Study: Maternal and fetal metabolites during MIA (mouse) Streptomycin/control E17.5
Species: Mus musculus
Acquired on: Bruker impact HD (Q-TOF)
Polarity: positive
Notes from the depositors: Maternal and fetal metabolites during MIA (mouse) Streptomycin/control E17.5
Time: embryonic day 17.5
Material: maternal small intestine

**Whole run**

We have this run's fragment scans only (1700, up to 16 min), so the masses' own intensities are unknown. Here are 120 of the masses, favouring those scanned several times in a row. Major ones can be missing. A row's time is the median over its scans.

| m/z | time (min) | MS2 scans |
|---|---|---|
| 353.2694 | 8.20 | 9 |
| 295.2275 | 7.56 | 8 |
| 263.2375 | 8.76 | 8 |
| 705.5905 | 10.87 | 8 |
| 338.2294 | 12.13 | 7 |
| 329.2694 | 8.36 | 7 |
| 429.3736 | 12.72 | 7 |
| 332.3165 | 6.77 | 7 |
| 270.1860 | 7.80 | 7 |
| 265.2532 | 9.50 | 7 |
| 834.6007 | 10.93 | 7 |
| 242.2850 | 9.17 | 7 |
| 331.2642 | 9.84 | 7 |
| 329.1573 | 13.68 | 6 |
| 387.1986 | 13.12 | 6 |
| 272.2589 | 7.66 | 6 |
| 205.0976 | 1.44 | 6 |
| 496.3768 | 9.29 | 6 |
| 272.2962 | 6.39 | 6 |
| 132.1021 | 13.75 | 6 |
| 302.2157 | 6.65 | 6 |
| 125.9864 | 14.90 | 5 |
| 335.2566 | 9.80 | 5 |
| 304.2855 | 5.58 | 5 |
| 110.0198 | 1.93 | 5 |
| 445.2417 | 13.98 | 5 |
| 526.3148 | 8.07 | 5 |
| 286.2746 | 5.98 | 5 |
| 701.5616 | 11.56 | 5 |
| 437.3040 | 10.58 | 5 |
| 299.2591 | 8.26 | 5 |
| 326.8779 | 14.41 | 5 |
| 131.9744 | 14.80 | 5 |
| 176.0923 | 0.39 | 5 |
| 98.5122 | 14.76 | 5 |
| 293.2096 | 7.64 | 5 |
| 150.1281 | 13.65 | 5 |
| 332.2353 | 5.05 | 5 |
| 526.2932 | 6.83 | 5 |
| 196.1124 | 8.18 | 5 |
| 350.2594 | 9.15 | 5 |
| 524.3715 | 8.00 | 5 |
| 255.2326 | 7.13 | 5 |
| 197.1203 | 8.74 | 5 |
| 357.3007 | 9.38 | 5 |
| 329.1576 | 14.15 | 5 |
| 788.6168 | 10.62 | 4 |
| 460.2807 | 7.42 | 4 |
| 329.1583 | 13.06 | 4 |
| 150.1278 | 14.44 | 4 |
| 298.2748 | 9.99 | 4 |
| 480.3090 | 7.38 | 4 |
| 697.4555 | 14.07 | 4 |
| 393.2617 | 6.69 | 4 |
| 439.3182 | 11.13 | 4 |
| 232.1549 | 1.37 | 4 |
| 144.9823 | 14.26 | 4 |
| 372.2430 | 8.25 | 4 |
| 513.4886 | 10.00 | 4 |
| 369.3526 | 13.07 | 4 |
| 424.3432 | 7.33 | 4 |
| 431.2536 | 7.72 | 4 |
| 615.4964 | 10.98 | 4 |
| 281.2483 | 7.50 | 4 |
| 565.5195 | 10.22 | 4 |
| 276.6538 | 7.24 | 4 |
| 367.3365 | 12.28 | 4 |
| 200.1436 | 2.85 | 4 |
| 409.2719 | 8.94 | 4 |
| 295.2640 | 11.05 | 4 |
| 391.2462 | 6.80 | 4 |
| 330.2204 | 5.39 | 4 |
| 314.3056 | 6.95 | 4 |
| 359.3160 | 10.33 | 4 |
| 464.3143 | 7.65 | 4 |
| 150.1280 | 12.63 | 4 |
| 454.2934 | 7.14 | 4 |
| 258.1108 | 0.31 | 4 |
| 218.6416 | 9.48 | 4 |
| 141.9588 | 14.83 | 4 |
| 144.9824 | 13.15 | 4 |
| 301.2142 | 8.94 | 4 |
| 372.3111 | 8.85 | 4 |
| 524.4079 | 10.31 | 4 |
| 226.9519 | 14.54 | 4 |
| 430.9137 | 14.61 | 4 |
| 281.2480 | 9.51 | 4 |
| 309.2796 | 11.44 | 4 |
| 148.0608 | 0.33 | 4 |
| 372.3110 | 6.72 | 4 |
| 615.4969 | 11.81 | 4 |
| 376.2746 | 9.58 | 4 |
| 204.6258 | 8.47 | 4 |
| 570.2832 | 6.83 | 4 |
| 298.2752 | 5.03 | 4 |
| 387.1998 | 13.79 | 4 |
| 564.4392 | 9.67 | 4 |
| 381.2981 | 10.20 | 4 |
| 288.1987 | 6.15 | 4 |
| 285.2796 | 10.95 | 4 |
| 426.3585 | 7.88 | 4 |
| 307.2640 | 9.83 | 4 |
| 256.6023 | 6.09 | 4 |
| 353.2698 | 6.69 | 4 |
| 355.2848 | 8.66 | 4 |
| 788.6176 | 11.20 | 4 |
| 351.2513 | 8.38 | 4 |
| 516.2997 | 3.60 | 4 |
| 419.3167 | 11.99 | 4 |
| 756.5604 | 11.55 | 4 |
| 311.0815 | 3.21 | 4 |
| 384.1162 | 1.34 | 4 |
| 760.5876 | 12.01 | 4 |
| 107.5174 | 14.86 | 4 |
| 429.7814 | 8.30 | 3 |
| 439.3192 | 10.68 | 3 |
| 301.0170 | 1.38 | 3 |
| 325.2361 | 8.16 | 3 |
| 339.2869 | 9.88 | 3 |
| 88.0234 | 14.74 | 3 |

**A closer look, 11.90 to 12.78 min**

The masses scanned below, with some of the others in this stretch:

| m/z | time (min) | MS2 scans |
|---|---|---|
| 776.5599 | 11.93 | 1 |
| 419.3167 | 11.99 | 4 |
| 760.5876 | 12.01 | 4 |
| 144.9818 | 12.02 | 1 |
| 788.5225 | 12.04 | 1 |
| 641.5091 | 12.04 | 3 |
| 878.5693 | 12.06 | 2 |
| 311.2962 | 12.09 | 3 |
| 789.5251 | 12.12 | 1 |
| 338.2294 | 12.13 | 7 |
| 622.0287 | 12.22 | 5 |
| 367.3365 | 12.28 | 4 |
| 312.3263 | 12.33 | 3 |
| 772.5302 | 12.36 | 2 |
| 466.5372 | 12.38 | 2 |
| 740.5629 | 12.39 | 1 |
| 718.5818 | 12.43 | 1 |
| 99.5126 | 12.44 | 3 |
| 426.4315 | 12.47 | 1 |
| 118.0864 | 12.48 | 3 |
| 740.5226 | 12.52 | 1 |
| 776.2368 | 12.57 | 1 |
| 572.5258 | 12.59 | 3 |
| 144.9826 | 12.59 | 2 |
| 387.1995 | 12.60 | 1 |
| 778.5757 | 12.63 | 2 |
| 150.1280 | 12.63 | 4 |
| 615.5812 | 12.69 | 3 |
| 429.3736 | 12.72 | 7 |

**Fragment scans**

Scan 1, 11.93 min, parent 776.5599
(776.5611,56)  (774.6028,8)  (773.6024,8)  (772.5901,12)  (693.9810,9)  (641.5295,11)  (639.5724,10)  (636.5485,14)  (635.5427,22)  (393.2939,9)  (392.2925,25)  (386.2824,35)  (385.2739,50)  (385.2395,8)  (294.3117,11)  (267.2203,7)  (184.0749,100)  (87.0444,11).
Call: Composition C45H79NO7P+; not identified further. Confidence 0.99. Class: Glycerophospholipids.
Fragment ions: 87.0444 = C4H7O2+; 385.2395 = C24H33O4+; 385.2739 = C25H37O3+; 386.2824 = C21H41NO3P+; 392.2925 = C20H43NO4P+; 635.5427 = C43H71O3+; 636.5485 = C39H75NO3P+; 639.5724 = C43H75O3+; 641.5295 = C38H74O5P+; 776.5611 = C45H79NO7P+ precursor

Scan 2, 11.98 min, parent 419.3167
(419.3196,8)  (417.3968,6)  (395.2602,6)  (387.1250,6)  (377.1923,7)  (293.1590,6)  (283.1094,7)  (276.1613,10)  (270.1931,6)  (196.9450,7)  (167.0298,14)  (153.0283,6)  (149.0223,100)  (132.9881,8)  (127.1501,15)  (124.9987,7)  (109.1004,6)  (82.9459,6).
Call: Composition C26H43O4+; not identified further.

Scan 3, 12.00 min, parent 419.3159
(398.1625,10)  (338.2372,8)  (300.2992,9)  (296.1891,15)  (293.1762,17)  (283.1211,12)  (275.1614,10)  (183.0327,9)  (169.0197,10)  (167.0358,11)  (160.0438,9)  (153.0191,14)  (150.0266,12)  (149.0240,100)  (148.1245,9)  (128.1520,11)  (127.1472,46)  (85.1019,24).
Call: Ion C26H43O4+, likely [M+H]+ of C26H42O4; structure open. Confidence 0.76. Class: Benzene and substituted derivatives.
Fragment ions: 85.1019 = C6H13+; 149.0240 = C8H5O3+; 153.0191 = C7H5O4+; 293.1762 = C17H25O4+
Possible structures for C26H42O4 [M+H]+ (probability): bis(4,6-dimethylheptan-2-yl) benzene-1,2-dicarboxylate, CC(C)CC(C)CC(C)OC(=O)c1ccccc1C(=O)OC(C)CC(C)CC(C)C 7%; Di(2,6-dimethyl-4-heptyl) phthalate, CC(C)CC(CC(C)C)OC(=O)c1ccccc1C(=O)OC(CC(C)C)CC(C)C 4%; other 89%

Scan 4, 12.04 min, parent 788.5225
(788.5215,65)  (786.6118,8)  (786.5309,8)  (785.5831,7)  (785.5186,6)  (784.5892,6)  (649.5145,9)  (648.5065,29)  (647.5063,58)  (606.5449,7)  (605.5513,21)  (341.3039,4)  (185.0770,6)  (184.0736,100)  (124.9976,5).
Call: Composition C45H75NO8P+; not identified further. Confidence 0.92. Class: Glycerophospholipids.
Fragment ions: 184.0736 = C5H15NO4P+; 341.3039 = C21H41O3+; 647.5063 = C43H67O4+; 788.5215 = C45H75NO8P+ precursor

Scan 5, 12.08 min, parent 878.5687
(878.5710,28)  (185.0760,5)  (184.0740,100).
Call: phosphatidylcholine; PC 44:12; C52H80NO8P; [M+H]+. Sum composition; the individual chains are not resolved.
Fragment ions: 184.0740 = C5H15NO4P+; 878.5710 = C52H81NO8P+ precursor

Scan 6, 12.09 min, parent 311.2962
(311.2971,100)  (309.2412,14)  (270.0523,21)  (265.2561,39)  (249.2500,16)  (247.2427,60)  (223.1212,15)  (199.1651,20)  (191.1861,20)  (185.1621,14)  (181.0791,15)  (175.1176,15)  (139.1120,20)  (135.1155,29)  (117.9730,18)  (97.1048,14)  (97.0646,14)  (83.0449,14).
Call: By mass alone: 139.1120 C9H15O+, 97.0646 C6H9O+. No formula scored well. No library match.

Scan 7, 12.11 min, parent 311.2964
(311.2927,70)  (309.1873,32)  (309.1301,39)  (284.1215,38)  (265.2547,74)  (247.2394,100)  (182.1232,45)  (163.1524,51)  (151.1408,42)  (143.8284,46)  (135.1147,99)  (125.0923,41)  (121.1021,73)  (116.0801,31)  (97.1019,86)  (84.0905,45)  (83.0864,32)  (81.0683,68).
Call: Precursor loses C2H6O to 265.2547. By mass alone: 97.1019 C7H13+. No formula scored well. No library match.

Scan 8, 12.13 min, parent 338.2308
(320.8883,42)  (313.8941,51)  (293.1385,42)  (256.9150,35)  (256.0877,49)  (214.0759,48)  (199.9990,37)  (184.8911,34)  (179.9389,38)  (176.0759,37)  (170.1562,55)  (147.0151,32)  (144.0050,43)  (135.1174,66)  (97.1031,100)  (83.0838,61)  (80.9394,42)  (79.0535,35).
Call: By mass alone: 135.1174 C10H15+. No formula scored well. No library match.

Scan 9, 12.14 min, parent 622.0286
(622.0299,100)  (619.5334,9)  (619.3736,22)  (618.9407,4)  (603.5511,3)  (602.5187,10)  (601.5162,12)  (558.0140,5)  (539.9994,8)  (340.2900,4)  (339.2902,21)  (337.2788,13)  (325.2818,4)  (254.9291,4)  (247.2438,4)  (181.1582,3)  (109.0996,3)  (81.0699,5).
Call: Precursor loses CH2O2 + H2O to 558.0140. By mass alone: 81.0699 C6H9+. No formula scored well. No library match.

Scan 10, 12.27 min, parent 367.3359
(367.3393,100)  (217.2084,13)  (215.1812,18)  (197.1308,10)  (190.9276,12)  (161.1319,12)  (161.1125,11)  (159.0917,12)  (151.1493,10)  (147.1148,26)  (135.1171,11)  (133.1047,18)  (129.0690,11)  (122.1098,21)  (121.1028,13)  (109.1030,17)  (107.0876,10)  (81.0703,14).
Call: By mass alone: 159.0917 C10H11N2+, 135.1171 C10H15+, 81.0703 C6H9+. No formula scored well. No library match.

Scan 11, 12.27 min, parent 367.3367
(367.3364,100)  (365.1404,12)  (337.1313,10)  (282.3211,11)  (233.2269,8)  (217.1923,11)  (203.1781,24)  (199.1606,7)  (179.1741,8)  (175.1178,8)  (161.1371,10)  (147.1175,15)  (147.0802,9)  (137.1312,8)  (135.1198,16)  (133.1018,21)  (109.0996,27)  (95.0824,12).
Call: Tentative composition C27H43+. A better scan would help confirm this.

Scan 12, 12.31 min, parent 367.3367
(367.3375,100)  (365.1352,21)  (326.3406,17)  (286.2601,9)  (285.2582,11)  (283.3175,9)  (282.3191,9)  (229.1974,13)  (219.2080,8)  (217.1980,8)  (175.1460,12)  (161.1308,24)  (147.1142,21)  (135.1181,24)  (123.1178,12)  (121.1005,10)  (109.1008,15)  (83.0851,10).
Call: Tentative composition C27H43+.

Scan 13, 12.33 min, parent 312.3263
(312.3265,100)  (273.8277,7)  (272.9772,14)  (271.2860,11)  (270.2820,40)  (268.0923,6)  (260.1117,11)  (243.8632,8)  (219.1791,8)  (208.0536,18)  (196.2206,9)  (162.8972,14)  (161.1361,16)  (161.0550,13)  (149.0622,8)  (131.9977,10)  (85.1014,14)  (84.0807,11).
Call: Tentative composition C20H42NO+. A better scan would help confirm this.

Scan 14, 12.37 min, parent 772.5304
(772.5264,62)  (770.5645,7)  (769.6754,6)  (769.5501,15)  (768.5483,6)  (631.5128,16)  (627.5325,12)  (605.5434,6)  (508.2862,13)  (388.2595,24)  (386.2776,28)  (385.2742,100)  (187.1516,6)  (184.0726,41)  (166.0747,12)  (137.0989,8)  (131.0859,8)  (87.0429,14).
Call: Tentative composition C45H75NO7P+. Confidence 0.86. Class: Glycerophospholipids.
Fragment ions: 131.0859 = C10H11+; 184.0726 = C5H15NO4P+; 385.2742 = C25H37O3+; 772.5264 = C45H75NO7P+ precursor

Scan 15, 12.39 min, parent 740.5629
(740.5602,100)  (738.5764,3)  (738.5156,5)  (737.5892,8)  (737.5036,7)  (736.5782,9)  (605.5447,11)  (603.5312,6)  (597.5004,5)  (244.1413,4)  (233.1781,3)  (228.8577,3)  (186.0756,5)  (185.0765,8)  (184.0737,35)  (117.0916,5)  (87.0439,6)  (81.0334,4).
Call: Lipid: PC O-34:4 (C42H78NO7P, [M+H]+).
Fragment ions: 81.0334 = C5H5O+; 87.0439 = C4H7O2+; 117.0916 = C6H13O2+; 184.0737 = C5H15NO4P+; 597.5004 = C36H70O4P+; 740.5602 = C42H79NO7P+ precursor

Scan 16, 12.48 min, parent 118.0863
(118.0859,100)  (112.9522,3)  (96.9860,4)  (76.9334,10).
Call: Composition C5H12NO2+; not identified further.

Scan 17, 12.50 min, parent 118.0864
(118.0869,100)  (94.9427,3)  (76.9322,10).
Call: Tentative composition C5H12NO2+. A better scan would help confirm this.

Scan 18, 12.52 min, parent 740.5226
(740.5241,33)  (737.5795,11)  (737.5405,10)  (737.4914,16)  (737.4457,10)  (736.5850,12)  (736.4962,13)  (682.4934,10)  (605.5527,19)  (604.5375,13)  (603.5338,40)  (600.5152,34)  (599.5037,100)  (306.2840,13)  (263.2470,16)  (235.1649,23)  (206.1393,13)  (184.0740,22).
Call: Composition C41H75NO8P+; not identified further. Confidence 0.97. Class: Glycerophospholipids.
Fragment ions: 184.0740 = C5H15NO4P+; 206.1393 = C9H20NO4+; 599.5037 = C39H67O4+; 603.5338 = C39H71O4+; 605.5527 = C39H73O4+; 740.5241 = C41H75NO8P+ precursor

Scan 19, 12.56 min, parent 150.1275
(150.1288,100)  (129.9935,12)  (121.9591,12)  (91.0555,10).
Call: Tentative composition C10H16N+.

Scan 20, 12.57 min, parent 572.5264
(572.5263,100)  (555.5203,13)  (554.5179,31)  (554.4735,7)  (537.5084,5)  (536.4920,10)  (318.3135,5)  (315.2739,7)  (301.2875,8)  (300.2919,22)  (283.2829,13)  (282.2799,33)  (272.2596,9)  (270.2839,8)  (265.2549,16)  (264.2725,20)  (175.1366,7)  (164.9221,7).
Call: A weak lead: Cer 34:0;O4, C34H69NO5, [M+H]+.

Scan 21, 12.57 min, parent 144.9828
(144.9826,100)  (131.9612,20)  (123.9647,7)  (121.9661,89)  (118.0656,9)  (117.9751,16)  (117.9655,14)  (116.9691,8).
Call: Tentative composition C5H2N2NaS+. The call may need more than this one scan. Much of the strong signal is not assigned to this ion.

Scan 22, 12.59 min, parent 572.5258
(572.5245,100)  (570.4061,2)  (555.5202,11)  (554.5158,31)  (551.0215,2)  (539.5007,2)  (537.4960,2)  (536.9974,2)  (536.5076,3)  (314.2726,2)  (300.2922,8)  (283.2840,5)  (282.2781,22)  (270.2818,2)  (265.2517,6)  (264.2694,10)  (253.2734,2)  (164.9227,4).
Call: Ion C34H70NO5+, likely [M+H]+ of C34H69NO5; structure open.

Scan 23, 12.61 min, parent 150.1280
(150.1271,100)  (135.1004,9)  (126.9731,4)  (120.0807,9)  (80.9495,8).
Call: Composition C10H16N+; not identified further.

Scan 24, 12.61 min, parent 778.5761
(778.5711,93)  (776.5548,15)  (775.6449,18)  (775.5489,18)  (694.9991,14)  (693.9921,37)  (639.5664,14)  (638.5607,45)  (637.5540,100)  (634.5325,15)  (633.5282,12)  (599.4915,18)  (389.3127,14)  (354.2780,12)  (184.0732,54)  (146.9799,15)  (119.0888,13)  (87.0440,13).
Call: Tentative composition C45H81NO7P+.

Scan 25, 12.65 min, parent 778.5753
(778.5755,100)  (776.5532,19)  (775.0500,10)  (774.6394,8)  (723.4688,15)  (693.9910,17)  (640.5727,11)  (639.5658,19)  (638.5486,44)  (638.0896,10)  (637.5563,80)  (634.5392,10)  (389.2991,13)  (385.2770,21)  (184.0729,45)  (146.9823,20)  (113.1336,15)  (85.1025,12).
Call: Tentative composition C45H81NO7P+. Confidence 0.74. Class: Glycerophospholipids.
Fragment ions: 113.1336 = C8H17+; 184.0729 = C5H15NO4P+; 385.2770 = C28H35N+•; 637.5563 = C43H73O3+; 778.5755 = C45H81NO7P+ precursor

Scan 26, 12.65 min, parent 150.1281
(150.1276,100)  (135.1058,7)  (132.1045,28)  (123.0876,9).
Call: Tentative composition C10H16N+.

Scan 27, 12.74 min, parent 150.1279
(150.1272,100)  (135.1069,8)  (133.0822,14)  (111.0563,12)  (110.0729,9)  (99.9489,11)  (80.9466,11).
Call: Tentative composition C10H16N+.

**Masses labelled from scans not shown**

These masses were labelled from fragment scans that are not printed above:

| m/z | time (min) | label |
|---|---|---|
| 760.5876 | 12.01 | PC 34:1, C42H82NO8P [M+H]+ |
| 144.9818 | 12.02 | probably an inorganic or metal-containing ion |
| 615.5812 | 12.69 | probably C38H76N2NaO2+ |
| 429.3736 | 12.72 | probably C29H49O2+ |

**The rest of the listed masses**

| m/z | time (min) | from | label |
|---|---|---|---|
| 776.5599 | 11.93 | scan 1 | C45H79NO7P+ |
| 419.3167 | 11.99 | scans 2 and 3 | probably C26H42O4 [M+H]+ |
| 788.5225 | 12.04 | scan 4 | C45H75NO8P+ |
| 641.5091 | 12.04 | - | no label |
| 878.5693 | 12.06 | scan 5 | PC 44:12, C52H80NO8P [M+H]+ |
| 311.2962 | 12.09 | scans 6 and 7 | no label |
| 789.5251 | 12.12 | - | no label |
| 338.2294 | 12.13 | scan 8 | no label |
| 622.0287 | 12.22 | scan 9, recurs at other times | no label (perhaps background, or a peak's tail) |
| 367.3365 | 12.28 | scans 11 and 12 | tentatively C27H43+ |
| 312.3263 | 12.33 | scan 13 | tentatively C20H42NO+ |
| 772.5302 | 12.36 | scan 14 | tentatively C45H75NO7P+ |
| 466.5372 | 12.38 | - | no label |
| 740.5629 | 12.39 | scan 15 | PC O-34:4, C42H78NO7P [M+H]+ |
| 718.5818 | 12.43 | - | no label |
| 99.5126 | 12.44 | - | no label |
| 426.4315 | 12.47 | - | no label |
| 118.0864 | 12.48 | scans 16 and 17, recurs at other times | probably C5H12NO2+ (perhaps background, or a peak's tail) |
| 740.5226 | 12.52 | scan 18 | C41H75NO8P+ |
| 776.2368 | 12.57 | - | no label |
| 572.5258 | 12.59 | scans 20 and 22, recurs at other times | tentatively Cer 34:0;O4, C34H69NO5 [M+H]+ (perhaps background, or a peak's tail) |
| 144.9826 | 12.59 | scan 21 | tentatively C5H2N2NaS+ (the spectrum may be mixed) |
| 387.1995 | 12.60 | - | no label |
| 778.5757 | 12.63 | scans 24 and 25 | tentatively C45H81NO7P+ |
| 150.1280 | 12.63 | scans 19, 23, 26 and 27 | tentatively C10H16N+ |